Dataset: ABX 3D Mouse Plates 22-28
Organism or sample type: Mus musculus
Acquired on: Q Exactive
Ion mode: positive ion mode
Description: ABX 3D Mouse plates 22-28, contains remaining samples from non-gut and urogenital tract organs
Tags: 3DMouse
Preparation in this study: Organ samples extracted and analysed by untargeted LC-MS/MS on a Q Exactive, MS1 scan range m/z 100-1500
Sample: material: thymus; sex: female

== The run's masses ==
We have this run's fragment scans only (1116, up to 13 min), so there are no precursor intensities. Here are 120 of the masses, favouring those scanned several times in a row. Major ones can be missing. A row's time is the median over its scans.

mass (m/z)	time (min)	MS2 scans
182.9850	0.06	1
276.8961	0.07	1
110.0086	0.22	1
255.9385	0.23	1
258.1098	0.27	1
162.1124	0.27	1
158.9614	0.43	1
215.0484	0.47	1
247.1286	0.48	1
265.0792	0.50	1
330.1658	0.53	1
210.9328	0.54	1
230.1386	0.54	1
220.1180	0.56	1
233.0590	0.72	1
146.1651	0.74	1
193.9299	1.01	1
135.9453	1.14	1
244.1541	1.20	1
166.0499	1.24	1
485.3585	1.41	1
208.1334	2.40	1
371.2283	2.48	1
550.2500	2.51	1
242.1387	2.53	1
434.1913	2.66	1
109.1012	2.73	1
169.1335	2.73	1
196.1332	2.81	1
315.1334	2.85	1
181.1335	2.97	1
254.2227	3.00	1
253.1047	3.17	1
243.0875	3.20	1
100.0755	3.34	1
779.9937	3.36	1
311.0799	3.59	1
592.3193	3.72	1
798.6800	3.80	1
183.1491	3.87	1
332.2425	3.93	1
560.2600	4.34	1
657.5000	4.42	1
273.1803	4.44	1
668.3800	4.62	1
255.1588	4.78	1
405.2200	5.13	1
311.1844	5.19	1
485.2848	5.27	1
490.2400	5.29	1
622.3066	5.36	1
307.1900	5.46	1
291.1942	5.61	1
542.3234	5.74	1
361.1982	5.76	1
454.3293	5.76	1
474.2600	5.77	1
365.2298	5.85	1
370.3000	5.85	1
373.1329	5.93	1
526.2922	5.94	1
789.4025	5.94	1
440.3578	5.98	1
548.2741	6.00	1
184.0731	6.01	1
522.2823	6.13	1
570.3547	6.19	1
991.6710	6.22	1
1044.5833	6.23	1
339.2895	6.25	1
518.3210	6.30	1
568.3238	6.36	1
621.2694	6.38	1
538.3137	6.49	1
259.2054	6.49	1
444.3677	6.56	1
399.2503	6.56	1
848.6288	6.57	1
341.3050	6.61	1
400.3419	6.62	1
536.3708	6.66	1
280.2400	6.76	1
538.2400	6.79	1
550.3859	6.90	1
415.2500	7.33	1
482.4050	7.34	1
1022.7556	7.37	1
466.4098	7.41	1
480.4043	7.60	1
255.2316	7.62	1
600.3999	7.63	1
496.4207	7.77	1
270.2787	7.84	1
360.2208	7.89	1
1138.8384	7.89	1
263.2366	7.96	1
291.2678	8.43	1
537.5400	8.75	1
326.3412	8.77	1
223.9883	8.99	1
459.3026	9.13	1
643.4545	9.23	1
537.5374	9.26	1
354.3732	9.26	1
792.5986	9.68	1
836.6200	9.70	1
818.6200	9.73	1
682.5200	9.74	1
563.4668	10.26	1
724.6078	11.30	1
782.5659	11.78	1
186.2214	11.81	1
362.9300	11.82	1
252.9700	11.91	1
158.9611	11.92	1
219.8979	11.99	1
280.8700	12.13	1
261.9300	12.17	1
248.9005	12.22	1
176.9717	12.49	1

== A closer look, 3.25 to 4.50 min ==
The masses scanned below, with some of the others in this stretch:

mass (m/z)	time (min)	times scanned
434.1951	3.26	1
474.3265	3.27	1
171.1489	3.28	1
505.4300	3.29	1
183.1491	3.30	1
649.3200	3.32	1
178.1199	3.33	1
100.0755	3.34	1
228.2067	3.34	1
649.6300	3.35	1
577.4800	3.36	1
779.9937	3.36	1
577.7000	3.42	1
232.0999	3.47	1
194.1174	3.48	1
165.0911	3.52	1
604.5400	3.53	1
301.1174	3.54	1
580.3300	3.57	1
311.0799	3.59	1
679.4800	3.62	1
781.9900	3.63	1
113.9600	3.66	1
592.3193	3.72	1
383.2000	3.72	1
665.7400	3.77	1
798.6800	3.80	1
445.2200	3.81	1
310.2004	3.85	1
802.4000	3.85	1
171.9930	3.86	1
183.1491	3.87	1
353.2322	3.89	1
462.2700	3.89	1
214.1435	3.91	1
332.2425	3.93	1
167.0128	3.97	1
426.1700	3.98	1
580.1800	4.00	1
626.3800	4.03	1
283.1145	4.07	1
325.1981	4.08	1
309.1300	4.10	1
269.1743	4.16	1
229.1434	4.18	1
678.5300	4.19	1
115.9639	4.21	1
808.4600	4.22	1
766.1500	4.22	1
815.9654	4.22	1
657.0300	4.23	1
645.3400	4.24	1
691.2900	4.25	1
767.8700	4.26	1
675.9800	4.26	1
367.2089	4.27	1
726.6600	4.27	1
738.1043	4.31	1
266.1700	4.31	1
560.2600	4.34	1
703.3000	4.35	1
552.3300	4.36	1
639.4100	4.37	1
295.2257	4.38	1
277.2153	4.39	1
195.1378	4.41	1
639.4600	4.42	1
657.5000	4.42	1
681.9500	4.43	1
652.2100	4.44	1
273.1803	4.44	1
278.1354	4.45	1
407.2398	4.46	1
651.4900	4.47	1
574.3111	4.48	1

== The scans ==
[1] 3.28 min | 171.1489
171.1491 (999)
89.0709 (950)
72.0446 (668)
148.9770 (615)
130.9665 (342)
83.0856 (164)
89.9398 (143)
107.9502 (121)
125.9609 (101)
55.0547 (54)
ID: [M+H]+ of C9H18N2O; best candidate, uncertain: 3-Cyclohexyl-1,1-dimethylurea, CN(C)C(=O)NC1CCCCC1.
Candidates for C9H18N2O [M+H]+, with the chance of each:
- 0.60 3-Cyclohexyl-1,1-dimethylurea, CN(C)C(=O)NC1CCCCC1
- 0.40 none of these
Annotated peaks:
- 171.1491 = precursor
- 89.0709 = C3H9N2O+ (loss of C6H10)
- 83.0856 = C6H11+ (loss of C3H8N2O)
- 72.0446 = C3H6NO+ (loss of C6H13N)
- 55.0547 = C4H7+ (loss of C5H12N2O)

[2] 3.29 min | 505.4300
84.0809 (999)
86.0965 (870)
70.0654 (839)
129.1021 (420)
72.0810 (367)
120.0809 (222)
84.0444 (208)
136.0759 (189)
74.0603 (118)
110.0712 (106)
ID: Fragments with one fitting formula: 136.0759 C8H10NO+, 129.1021 C6H13N2O+, 120.0809 C8H10N+, 110.0712 C5H8N3+, 86.0965 C5H12N+, 84.0809 C5H10N+, 84.0444 C4H6NO+, 74.0603 C3H8NO+, 72.0810 C4H10N+, 70.0654 C4H8N+. Commonly read as 136.0759 (tyrosine immonium), 120.0809 (phenylalanine immonium), 86.0965 (leucine or isoleucine immonium), though other structures fit. No confident formula. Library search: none.

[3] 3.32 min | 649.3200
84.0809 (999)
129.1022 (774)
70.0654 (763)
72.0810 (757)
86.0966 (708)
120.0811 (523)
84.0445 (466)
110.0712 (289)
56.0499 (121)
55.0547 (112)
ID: Fragments with one fitting formula: 129.1022 C6H13N2O+, 120.0811 C8H10N+, 110.0712 C5H8N3+, 86.0966 C5H12N+, 84.0809 C5H10N+, 84.0445 C4H6NO+, 72.0810 C4H10N+, 70.0654 C4H8N+, 56.0499 C3H6N+, 55.0547 C4H7+. Commonly read as 120.0811 (phenylalanine immonium), 110.0712 (histidine immonium), 86.0966 (leucine or isoleucine immonium), though other structures fit. No confident formula. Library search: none.

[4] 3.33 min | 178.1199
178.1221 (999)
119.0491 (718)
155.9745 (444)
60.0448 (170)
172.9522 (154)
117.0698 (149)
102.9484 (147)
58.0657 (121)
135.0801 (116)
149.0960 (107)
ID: C11H16NO+; most likely C11H15NO as [M+H]+. No structure assigned.
Annotated peaks:
- 178.1221 = precursor
- 149.0960 = C10H13O+ (loss of CH3N)
- 135.0801 = C9H11O+ (loss of C2H5N)
- 119.0491 = C8H7O+ (loss of C3H9N)
- 117.0698 = C9H9+ (loss of C2H7NO)
- 60.0448 = C2H6NO+ (loss of C9H10)
- 58.0657 = C3H8N+ (loss of C8H8O)

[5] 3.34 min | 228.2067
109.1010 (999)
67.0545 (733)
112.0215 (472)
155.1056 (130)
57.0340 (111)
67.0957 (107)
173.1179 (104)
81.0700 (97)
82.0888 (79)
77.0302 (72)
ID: Best ion formula, uncertain: C12H26N3O+. A better scan would help confirm this.
Annotated peaks:
- 109.1010 = C8H13+ (loss of C4H13N3O)
- 81.0700 = C6H9+ (loss of C6H17N3O)
- 67.0545 = C5H7+ (loss of C7H19N3O)
- 57.0340 = C3H5O+ (loss of C9H21N3)

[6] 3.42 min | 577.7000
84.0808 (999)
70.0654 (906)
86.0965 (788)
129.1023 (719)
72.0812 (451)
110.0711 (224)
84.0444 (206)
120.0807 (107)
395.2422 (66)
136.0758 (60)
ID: Fragments with one fitting formula: 136.0758 C8H10NO+, 129.1023 C6H13N2O+, 120.0807 C8H10N+, 110.0711 C5H8N3+, 86.0965 C5H12N+, 84.0808 C5H10N+, 84.0444 C4H6NO+, 72.0812 C4H10N+, 70.0654 C4H8N+. Commonly read as 110.0711 (histidine immonium), 86.0965 (leucine or isoleucine immonium), 84.0808 (lysine or pipecolate immonium), though other structures fit. No confident formula. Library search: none.

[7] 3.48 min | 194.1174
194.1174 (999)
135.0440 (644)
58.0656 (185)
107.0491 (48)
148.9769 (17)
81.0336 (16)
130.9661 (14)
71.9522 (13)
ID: [M]+ of C11H16NO2; best candidate, uncertain: (4-carboxyphenyl)methyl-trimethylazanium, C[N+](C)(C)Cc1ccc(C(=O)O)cc1.
Candidates for C11H16NO2 [M]+, with the chance of each:
- 0.58 (4-carboxyphenyl)methyl-trimethylazanium, C[N+](C)(C)Cc1ccc(C(=O)O)cc1
- 0.06 (3-carboxyphenyl)methyl-trimethylazanium, C[N+](C)(C)Cc1cccc(C(=O)O)c1
- 0.36 none of these
Annotated peaks:
- 194.1174 = precursor
- 135.0440 = C8H7O2+ (loss of C3H9N)
- 107.0491 = C7H7O+ (loss of C4H9NO)
- 58.0656 = C3H8N+ (loss of C8H8O2)

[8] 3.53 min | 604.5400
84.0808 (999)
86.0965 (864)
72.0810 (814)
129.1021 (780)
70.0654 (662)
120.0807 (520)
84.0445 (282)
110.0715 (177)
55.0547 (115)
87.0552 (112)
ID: Fragments with one fitting formula: 129.1021 C6H13N2O+, 120.0807 C8H10N+, 110.0715 C5H8N3+, 87.0552 C3H7N2O+, 86.0965 C5H12N+, 84.0808 C5H10N+, 84.0445 C4H6NO+, 72.0810 C4H10N+, 70.0654 C4H8N+, 55.0547 C4H7+. Commonly read as 120.0807 (phenylalanine immonium), 110.0715 (histidine immonium), 86.0965 (leucine or isoleucine immonium), though other structures fit. Tentative formulas, best first: C37H70N3O3+ 0.14. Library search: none.

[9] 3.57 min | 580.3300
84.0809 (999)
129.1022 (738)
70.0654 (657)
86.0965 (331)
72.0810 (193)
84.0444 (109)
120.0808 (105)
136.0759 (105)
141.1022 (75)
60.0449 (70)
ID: Fragments with one fitting formula: 141.1022 C7H13N2O+, 136.0759 C8H10NO+, 129.1022 C6H13N2O+, 120.0808 C8H10N+, 86.0965 C5H12N+, 84.0809 C5H10N+, 84.0444 C4H6NO+, 72.0810 C4H10N+, 70.0654 C4H8N+, 60.0449 C2H6NO+. Commonly read as 86.0965 (leucine or isoleucine immonium), 84.0809 (lysine or pipecolate immonium), 70.0654 (proline immonium), though other structures fit. No confident formula. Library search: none.

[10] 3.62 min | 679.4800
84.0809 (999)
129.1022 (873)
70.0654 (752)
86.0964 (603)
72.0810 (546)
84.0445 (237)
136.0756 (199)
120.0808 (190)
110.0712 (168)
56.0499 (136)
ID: Fragments with one fitting formula: 136.0756 C8H10NO+, 129.1022 C6H13N2O+, 120.0808 C8H10N+, 110.0712 C5H8N3+, 86.0964 C5H12N+, 84.0809 C5H10N+, 84.0445 C4H6NO+, 72.0810 C4H10N+, 70.0654 C4H8N+, 56.0499 C3H6N+. Commonly read as 136.0756 (tyrosine immonium), 120.0808 (phenylalanine immonium), 110.0712 (histidine immonium), though other structures fit. No confident formula. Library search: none.

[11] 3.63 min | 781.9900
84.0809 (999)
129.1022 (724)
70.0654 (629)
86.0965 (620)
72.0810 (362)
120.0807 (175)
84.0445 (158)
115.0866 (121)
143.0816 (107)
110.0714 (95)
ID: Fragments with one fitting formula: 143.0816 C6H11N2O2+, 129.1022 C6H13N2O+, 120.0807 C8H10N+, 115.0866 C5H11N2O+, 110.0714 C5H8N3+, 86.0965 C5H12N+, 84.0809 C5H10N+, 84.0445 C4H6NO+, 72.0810 C4H10N+, 70.0654 C4H8N+. Commonly read as 120.0807 (phenylalanine immonium), 86.0965 (leucine or isoleucine immonium), 84.0809 (lysine or pipecolate immonium), though other structures fit. No confident formula. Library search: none.

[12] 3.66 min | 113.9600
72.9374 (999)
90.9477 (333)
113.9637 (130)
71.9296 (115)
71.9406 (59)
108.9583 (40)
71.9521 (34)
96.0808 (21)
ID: Likely inorganic or metal-containing ion.

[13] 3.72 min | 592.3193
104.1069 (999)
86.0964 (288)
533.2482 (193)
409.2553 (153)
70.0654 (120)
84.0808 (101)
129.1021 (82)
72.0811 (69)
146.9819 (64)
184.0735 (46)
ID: Tentatively the lipid LPC 18:1;O3 (C26H52NO10P, [M+Na]+).
Annotated peaks:
- 533.2482 = C23H43NaO10P+ (loss of C3H9N)
- 409.2553 = C21H38NaO6+ (loss of C5H14NO4P)
- 146.9819 = C2H5NaO4P+
- 104.1069 = C5H14NO+
- 86.0964 = C5H12N+
- 84.0808 = C5H10N+
- 72.0811 = C4H10N+
- 70.0654 = C4H8N+

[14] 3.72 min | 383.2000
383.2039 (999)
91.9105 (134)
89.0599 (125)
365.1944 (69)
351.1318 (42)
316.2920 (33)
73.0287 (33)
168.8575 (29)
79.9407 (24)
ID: Fragments with one fitting formula: 89.0599 C4H9O2+, 73.0287 C3H5O2+. Commonly read as 89.0599 (polyethylene glycol unit), though other structures fit. No confident formula. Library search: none.

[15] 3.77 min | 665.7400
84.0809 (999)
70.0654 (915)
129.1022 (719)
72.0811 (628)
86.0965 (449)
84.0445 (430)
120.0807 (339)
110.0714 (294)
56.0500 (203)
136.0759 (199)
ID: Fragments with one fitting formula: 136.0759 C8H10NO+, 129.1022 C6H13N2O+, 120.0807 C8H10N+, 110.0714 C5H8N3+, 86.0965 C5H12N+, 84.0809 C5H10N+, 84.0445 C4H6NO+, 72.0811 C4H10N+, 70.0654 C4H8N+, 56.0500 C3H6N+. Commonly read as 136.0759 (tyrosine immonium), 120.0807 (phenylalanine immonium), 110.0714 (histidine immonium), though other structures fit. No confident formula. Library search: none.

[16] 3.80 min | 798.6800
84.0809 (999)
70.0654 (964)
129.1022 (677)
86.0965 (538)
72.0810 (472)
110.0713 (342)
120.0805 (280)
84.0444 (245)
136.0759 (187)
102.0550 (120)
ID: Fragments with one fitting formula: 136.0759 C8H10NO+, 129.1022 C6H13N2O+, 120.0805 C8H10N+, 110.0713 C5H8N3+, 102.0550 C4H8NO2+, 86.0965 C5H12N+, 84.0809 C5H10N+, 84.0444 C4H6NO+, 72.0810 C4H10N+, 70.0654 C4H8N+. Commonly read as 136.0759 (tyrosine immonium), 120.0805 (phenylalanine immonium), 110.0713 (histidine immonium), though other structures fit. No confident formula. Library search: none.

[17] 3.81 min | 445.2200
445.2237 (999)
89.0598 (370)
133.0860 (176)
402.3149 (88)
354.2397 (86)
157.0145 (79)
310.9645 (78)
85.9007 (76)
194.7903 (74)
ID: Fragments with one fitting formula: 133.0860 C6H13O3+, 89.0598 C4H9O2+. Commonly read as 133.0860 (polyethylene glycol unit), 89.0598 (polyethylene glycol unit), though other structures fit. No confident formula. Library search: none.

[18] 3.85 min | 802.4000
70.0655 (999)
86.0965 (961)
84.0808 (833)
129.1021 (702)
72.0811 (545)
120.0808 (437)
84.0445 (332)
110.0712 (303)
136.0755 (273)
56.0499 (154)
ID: Fragments with one fitting formula: 136.0755 C8H10NO+, 129.1021 C6H13N2O+, 120.0808 C8H10N+, 110.0712 C5H8N3+, 86.0965 C5H12N+, 84.0808 C5H10N+, 84.0445 C4H6NO+, 72.0811 C4H10N+, 70.0655 C4H8N+, 56.0499 C3H6N+. Commonly read as 136.0755 (tyrosine immonium), 120.0808 (phenylalanine immonium), 110.0712 (histidine immonium), though other structures fit. No confident formula. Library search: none.

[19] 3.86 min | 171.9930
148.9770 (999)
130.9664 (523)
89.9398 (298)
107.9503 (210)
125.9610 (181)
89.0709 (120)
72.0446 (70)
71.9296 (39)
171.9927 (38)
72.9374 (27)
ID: Likely inorganic or metal-containing ion.

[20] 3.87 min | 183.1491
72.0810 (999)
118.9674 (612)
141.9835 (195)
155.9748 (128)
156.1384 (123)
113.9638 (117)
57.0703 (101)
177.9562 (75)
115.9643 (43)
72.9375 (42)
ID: Best ion formula, uncertain: C10H19N2O+.
Annotated peaks:
- 156.1384 = C9H18NO+ (loss of HCN)
- 72.0810 = C4H10N+ (loss of C6H9NO)
- 57.0703 = C4H9+ (loss of C6H10N2O)

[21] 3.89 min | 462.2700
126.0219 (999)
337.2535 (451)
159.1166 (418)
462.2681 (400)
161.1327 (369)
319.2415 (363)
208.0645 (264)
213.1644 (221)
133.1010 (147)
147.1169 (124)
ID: Fragments with one fitting formula: 161.1327 C12H17+, 159.1166 C12H15+, 147.1169 C11H15+, 133.1010 C10H13+. No confident formula. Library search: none.

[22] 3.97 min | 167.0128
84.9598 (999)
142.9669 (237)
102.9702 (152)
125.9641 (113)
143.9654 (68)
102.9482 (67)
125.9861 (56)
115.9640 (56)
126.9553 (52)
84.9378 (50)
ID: Likely inorganic or metal-containing ion.

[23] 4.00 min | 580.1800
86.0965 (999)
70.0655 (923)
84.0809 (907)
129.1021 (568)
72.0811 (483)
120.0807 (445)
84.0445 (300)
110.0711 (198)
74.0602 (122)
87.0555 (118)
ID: Fragments with one fitting formula: 129.1021 C6H13N2O+, 120.0807 C8H10N+, 110.0711 C5H8N3+, 87.0555 C3H7N2O+, 86.0965 C5H12N+, 84.0809 C5H10N+, 84.0445 C4H6NO+, 74.0602 C3H8NO+, 72.0811 C4H10N+, 70.0655 C4H8N+. Commonly read as 120.0807 (phenylalanine immonium), 110.0711 (histidine immonium), 86.0965 (leucine or isoleucine immonium), though other structures fit. No confident formula. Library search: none.

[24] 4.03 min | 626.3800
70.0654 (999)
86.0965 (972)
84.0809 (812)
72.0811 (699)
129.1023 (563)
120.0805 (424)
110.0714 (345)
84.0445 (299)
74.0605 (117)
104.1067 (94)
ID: Fragments with one fitting formula: 129.1023 C6H13N2O+, 120.0805 C8H10N+, 110.0714 C5H8N3+, 104.1067 C5H14NO+, 86.0965 C5H12N+, 84.0809 C5H10N+, 84.0445 C4H6NO+, 74.0605 C3H8NO+, 72.0811 C4H10N+, 70.0654 C4H8N+. Commonly read as 120.0805 (phenylalanine immonium), 110.0714 (histidine immonium), 86.0965 (leucine or isoleucine immonium), though other structures fit. Tentative formulas, best first: C35H52N3O7+ 0.29. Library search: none.

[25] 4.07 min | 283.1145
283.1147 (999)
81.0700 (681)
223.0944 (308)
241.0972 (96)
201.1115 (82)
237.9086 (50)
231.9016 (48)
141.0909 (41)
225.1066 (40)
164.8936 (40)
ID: The ion is C12H20NaO6+. A better scan would help confirm this.
Candidates for C12H20O6 [M+Na]+, with the chance of each:
- 0.08 2,2-bis(acetyloxymethyl)butyl acetate, CCC(COC(C)=O)(COC(C)=O)COC(C)=O
- 0.06 COC1(C)CC(OC(C)=O)OC(C)C1OC(C)=O
- 0.05 CC(=O)OC(C)(C)C1C(CO)OOC1C1(C)CO1 (in silico)
- 0.04 methyl 5-acetyloxy-2-(acetyloxymethyl)hexanoate, COC(=O)C(CCC(C)OC(C)=O)COC(C)=O
- 0.77 none of these
Annotated peaks:
- 283.1147 = precursor
- 223.0944 = C10H16NaO4+ (loss of C2H4O2)
- 201.1115 = C10H17O4+ (loss of C2H3NaO2)
- 141.0909 = C8H13O2+ (loss of C4H7NaO4)
- 81.0700 = C6H9+

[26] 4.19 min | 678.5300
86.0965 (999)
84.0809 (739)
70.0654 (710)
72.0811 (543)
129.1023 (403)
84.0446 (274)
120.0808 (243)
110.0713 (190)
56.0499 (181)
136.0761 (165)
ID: Best ion formula, uncertain: C40H72NO7+.
Annotated peaks:
- 136.0761 = C8H10NO+
- 120.0808 = C8H10N+
- 86.0965 = C5H12N+
- 84.0809 = C5H10N+
- 84.0446 = C4H6NO+
- 72.0811 = C4H10N+
- 70.0654 = C4H8N+
- 56.0499 = C3H6N+

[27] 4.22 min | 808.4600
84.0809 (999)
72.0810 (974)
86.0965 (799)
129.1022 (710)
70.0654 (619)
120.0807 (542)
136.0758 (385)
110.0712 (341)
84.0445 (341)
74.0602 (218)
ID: Fragments with one fitting formula: 136.0758 C8H10NO+, 129.1022 C6H13N2O+, 120.0807 C8H10N+, 110.0712 C5H8N3+, 86.0965 C5H12N+, 84.0809 C5H10N+, 84.0445 C4H6NO+, 74.0602 C3H8NO+, 72.0810 C4H10N+, 70.0654 C4H8N+. Commonly read as 136.0758 (tyrosine immonium), 120.0807 (phenylalanine immonium), 110.0712 (histidine immonium), though other structures fit. No confident formula. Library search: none.

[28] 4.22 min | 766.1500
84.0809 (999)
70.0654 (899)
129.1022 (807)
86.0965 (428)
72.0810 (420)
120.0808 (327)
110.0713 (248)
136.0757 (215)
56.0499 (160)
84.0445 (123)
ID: Fragments with one fitting formula: 136.0757 C8H10NO+, 129.1022 C6H13N2O+, 120.0808 C8H10N+, 110.0713 C5H8N3+, 86.0965 C5H12N+, 84.0809 C5H10N+, 84.0445 C4H6NO+, 72.0810 C4H10N+, 70.0654 C4H8N+, 56.0499 C3H6N+. Commonly read as 136.0757 (tyrosine immonium), 120.0808 (phenylalanine immonium), 110.0713 (histidine immonium), though other structures fit. No confident formula. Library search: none.

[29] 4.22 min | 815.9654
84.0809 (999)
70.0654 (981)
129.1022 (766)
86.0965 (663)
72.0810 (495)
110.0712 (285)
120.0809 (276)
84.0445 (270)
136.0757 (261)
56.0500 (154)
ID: Fragments with one fitting formula: 136.0757 C8H10NO+, 129.1022 C6H13N2O+, 120.0809 C8H10N+, 110.0712 C5H8N3+, 86.0965 C5H12N+, 84.0809 C5H10N+, 84.0445 C4H6NO+, 72.0810 C4H10N+, 70.0654 C4H8N+, 56.0500 C3H6N+. Commonly read as 136.0757 (tyrosine immonium), 120.0809 (phenylalanine immonium), 110.0712 (histidine immonium), though other structures fit. No confident formula. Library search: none.

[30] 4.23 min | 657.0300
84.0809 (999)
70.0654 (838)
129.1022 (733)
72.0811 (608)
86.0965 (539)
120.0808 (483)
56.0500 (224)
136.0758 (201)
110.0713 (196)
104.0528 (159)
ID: Fragments with one fitting formula: 136.0758 C8H10NO+, 129.1022 C6H13N2O+, 120.0808 C8H10N+, 110.0713 C5H8N3+, 86.0965 C5H12N+, 84.0809 C5H10N+, 72.0811 C4H10N+, 70.0654 C4H8N+, 56.0500 C3H6N+. Commonly read as 136.0758 (tyrosine immonium), 120.0808 (phenylalanine immonium), 110.0713 (histidine immonium), though other structures fit. No confident formula. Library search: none.

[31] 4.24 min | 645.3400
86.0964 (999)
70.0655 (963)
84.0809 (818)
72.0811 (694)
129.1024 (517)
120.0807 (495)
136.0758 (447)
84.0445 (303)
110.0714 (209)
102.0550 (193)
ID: Fragments with one fitting formula: 136.0758 C8H10NO+, 129.1024 C6H13N2O+, 120.0807 C8H10N+, 110.0714 C5H8N3+, 102.0550 C4H8NO2+, 86.0964 C5H12N+, 84.0809 C5H10N+, 84.0445 C4H6NO+, 72.0811 C4H10N+, 70.0655 C4H8N+. Commonly read as 136.0758 (tyrosine immonium), 120.0807 (phenylalanine immonium), 110.0714 (histidine immonium), though other structures fit. No confident formula. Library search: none.

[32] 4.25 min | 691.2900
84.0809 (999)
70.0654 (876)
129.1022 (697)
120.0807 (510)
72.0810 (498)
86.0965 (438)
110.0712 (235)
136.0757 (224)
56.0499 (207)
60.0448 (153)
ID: Fragments with one fitting formula: 136.0757 C8H10NO+, 129.1022 C6H13N2O+, 120.0807 C8H10N+, 110.0712 C5H8N3+, 86.0965 C5H12N+, 84.0809 C5H10N+, 72.0810 C4H10N+, 70.0654 C4H8N+, 60.0448 C2H6NO+, 56.0499 C3H6N+. Commonly read as 136.0757 (tyrosine immonium), 120.0807 (phenylalanine immonium), 110.0712 (histidine immonium), though other structures fit. No confident formula. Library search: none.

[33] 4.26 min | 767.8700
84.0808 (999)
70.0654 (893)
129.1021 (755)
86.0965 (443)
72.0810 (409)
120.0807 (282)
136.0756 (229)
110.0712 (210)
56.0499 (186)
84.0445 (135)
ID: Fragments with one fitting formula: 136.0756 C8H10NO+, 129.1021 C6H13N2O+, 120.0807 C8H10N+, 110.0712 C5H8N3+, 86.0965 C5H12N+, 84.0808 C5H10N+, 84.0445 C4H6NO+, 72.0810 C4H10N+, 70.0654 C4H8N+, 56.0499 C3H6N+. Commonly read as 136.0756 (tyrosine immonium), 120.0807 (phenylalanine immonium), 110.0712 (histidine immonium), though other structures fit. No confident formula. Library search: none.

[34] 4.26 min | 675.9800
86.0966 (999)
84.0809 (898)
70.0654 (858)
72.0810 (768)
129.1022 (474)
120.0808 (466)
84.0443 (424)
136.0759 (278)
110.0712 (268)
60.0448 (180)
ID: Fragments with one fitting formula: 136.0759 C8H10NO+, 129.1022 C6H13N2O+, 120.0808 C8H10N+, 110.0712 C5H8N3+, 86.0966 C5H12N+, 84.0809 C5H10N+, 84.0443 C4H6NO+, 72.0810 C4H10N+, 70.0654 C4H8N+, 60.0448 C2H6NO+. Commonly read as 136.0759 (tyrosine immonium), 120.0808 (phenylalanine immonium), 110.0712 (histidine immonium), though other structures fit. No confident formula. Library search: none.

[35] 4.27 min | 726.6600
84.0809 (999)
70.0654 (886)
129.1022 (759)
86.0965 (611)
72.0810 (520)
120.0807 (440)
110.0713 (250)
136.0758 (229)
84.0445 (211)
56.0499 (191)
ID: Fragments with one fitting formula: 136.0758 C8H10NO+, 129.1022 C6H13N2O+, 120.0807 C8H10N+, 110.0713 C5H8N3+, 86.0965 C5H12N+, 84.0809 C5H10N+, 84.0445 C4H6NO+, 72.0810 C4H10N+, 70.0654 C4H8N+, 56.0499 C3H6N+. Commonly read as 136.0758 (tyrosine immonium), 120.0807 (phenylalanine immonium), 110.0713 (histidine immonium), though other structures fit. No confident formula. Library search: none.

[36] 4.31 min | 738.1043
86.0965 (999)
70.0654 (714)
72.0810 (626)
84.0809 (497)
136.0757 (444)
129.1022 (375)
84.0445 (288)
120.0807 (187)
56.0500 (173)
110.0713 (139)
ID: Fragments with one fitting formula: 136.0757 C8H10NO+, 129.1022 C6H13N2O+, 120.0807 C8H10N+, 110.0713 C5H8N3+, 86.0965 C5H12N+, 84.0809 C5H10N+, 84.0445 C4H6NO+, 72.0810 C4H10N+, 70.0654 C4H8N+, 56.0500 C3H6N+. Commonly read as 136.0757 (tyrosine immonium), 120.0807 (phenylalanine immonium), 86.0965 (leucine or isoleucine immonium), though other structures fit. No confident formula. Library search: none.

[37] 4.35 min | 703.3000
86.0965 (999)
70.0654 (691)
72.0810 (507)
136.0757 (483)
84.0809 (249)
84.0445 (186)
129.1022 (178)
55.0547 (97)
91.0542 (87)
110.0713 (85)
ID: Fragments with one fitting formula: 136.0757 C8H10NO+, 129.1022 C6H13N2O+, 110.0713 C5H8N3+, 91.0542 C7H7+, 86.0965 C5H12N+, 84.0809 C5H10N+, 84.0445 C4H6NO+, 72.0810 C4H10N+, 70.0654 C4H8N+, 55.0547 C4H7+. Commonly read as 136.0757 (tyrosine immonium), 86.0965 (leucine or isoleucine immonium), 84.0809 (lysine or pipecolate immonium), though other structures fit. Tentative formulas, best first: C34H47N4O10S+ 0.09. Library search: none.

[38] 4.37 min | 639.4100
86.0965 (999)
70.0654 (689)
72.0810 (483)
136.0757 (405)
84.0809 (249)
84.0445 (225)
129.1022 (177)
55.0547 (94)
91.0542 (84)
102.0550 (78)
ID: Fragments with one fitting formula: 136.0757 C8H10NO+, 129.1022 C6H13N2O+, 102.0550 C4H8NO2+, 91.0542 C7H7+, 86.0965 C5H12N+, 84.0809 C5H10N+, 84.0445 C4H6NO+, 72.0810 C4H10N+, 70.0654 C4H8N+, 55.0547 C4H7+. Commonly read as 136.0757 (tyrosine immonium), 86.0965 (leucine or isoleucine immonium), 84.0809 (lysine or pipecolate immonium), though other structures fit. No confident formula. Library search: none.

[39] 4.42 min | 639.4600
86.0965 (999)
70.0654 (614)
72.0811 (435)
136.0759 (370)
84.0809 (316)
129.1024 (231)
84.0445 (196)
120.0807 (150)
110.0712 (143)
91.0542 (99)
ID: Fragments with one fitting formula: 136.0759 C8H10NO+, 129.1024 C6H13N2O+, 120.0807 C8H10N+, 110.0712 C5H8N3+, 91.0542 C7H7+, 86.0965 C5H12N+, 84.0809 C5H10N+, 84.0445 C4H6NO+, 72.0811 C4H10N+, 70.0654 C4H8N+. Commonly read as 136.0759 (tyrosine immonium), 86.0965 (leucine or isoleucine immonium), 84.0809 (lysine or pipecolate immonium), though other structures fit. No confident formula. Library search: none.

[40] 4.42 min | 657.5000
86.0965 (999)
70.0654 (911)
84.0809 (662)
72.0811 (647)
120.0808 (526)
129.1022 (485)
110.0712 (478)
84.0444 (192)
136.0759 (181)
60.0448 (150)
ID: Fragments with one fitting formula: 136.0759 C8H10NO+, 129.1022 C6H13N2O+, 120.0808 C8H10N+, 110.0712 C5H8N3+, 86.0965 C5H12N+, 84.0809 C5H10N+, 84.0444 C4H6NO+, 72.0811 C4H10N+, 70.0654 C4H8N+, 60.0448 C2H6NO+. Commonly read as 136.0759 (tyrosine immonium), 120.0808 (phenylalanine immonium), 110.0712 (histidine immonium), though other structures fit. No confident formula. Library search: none.

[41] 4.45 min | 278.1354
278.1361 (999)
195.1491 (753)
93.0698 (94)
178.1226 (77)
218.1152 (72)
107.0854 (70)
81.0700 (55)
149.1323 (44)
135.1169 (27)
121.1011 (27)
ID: Best ion formula, uncertain: C13H21NNaO4+. A better scan would help confirm this.

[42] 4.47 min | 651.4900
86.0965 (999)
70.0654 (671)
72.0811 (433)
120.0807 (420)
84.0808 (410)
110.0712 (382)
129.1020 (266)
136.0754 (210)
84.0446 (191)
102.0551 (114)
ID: Fragments with one fitting formula: 136.0754 C8H10NO+, 129.1020 C6H13N2O+, 120.0807 C8H10N+, 110.0712 C5H8N3+, 102.0551 C4H8NO2+, 86.0965 C5H12N+, 84.0808 C5H10N+, 84.0446 C4H6NO+, 72.0811 C4H10N+, 70.0654 C4H8N+. Commonly read as 136.0754 (tyrosine immonium), 120.0807 (phenylalanine immonium), 110.0712 (histidine immonium), though other structures fit. No confident formula. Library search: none.

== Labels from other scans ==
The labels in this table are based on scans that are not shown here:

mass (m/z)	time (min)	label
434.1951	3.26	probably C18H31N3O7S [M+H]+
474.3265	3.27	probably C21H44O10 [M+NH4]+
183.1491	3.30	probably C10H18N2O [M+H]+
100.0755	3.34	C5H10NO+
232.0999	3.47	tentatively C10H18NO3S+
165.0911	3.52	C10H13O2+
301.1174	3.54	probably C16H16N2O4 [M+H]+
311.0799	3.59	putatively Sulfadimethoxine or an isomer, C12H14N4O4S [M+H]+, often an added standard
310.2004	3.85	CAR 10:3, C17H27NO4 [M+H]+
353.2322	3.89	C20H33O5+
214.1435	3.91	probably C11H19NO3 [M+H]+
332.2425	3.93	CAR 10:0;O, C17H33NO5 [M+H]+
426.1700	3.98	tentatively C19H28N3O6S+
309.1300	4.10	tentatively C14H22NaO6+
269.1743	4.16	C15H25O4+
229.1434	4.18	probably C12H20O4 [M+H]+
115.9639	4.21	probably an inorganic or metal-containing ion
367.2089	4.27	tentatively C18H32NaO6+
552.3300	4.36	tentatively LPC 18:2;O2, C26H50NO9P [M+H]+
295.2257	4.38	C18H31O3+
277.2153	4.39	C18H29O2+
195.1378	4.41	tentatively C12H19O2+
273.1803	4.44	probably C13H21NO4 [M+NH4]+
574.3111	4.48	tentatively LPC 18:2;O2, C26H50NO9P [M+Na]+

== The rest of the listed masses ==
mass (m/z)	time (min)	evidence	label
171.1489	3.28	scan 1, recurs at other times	tentatively 3-Cyclohexyl-1,1-dimethylurea, C9H18N2O [M+H]+ (perhaps background, or a peak's tail)
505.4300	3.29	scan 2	unassigned
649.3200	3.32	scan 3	unassigned
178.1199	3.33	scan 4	probably C11H15NO [M+H]+
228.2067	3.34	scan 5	tentatively C12H26N3O+
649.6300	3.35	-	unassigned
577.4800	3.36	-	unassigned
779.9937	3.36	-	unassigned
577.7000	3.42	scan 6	unassigned
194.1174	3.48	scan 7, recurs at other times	tentatively (4-carboxyphenyl)methyl-trimethylazanium, C11H16NO2 [M]+, usually a lab contaminant (perhaps background, or a peak's tail)
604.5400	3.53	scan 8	unassigned
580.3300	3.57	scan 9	unassigned
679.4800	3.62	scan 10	unassigned
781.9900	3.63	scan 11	unassigned
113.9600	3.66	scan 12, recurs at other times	probably an inorganic or metal-containing ion (perhaps background, or a peak's tail)
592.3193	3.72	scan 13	tentatively LPC 18:1;O3, C26H52NO10P [M+Na]+
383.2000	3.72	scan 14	unassigned
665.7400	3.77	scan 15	unassigned
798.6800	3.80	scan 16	unassigned
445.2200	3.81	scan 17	unassigned
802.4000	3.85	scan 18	unassigned
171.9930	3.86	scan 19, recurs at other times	probably an inorganic or metal-containing ion (perhaps background, or a peak's tail)
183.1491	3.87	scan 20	tentatively C10H19N2O+
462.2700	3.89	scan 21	unassigned
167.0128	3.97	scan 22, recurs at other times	probably an inorganic or metal-containing ion (perhaps background, or a peak's tail)
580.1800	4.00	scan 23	unassigned
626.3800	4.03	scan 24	unassigned
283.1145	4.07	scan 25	probably C12H20NaO6+
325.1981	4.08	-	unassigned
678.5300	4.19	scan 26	tentatively C40H72NO7+
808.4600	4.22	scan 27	unassigned
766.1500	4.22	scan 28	unassigned
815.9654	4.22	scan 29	unassigned
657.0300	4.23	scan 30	unassigned
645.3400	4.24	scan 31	unassigned
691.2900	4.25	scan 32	unassigned
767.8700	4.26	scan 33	unassigned
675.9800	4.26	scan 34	unassigned
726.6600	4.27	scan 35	unassigned
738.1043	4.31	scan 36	unassigned
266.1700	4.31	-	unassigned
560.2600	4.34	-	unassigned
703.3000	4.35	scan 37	unassigned
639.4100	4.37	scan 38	unassigned
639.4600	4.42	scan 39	unassigned
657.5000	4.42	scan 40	unassigned
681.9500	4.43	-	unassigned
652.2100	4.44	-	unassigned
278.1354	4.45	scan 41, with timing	probably [M+Na]+ of the molecule that gives 273.1803 (C13H21NO4)
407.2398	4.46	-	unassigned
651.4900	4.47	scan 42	unassigned

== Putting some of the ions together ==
- At 4.44 min, 2 masses probably come from one molecule, C13H21NO4: 273.1803 [M+NH4]+ and 278.1354 [M+Na]+.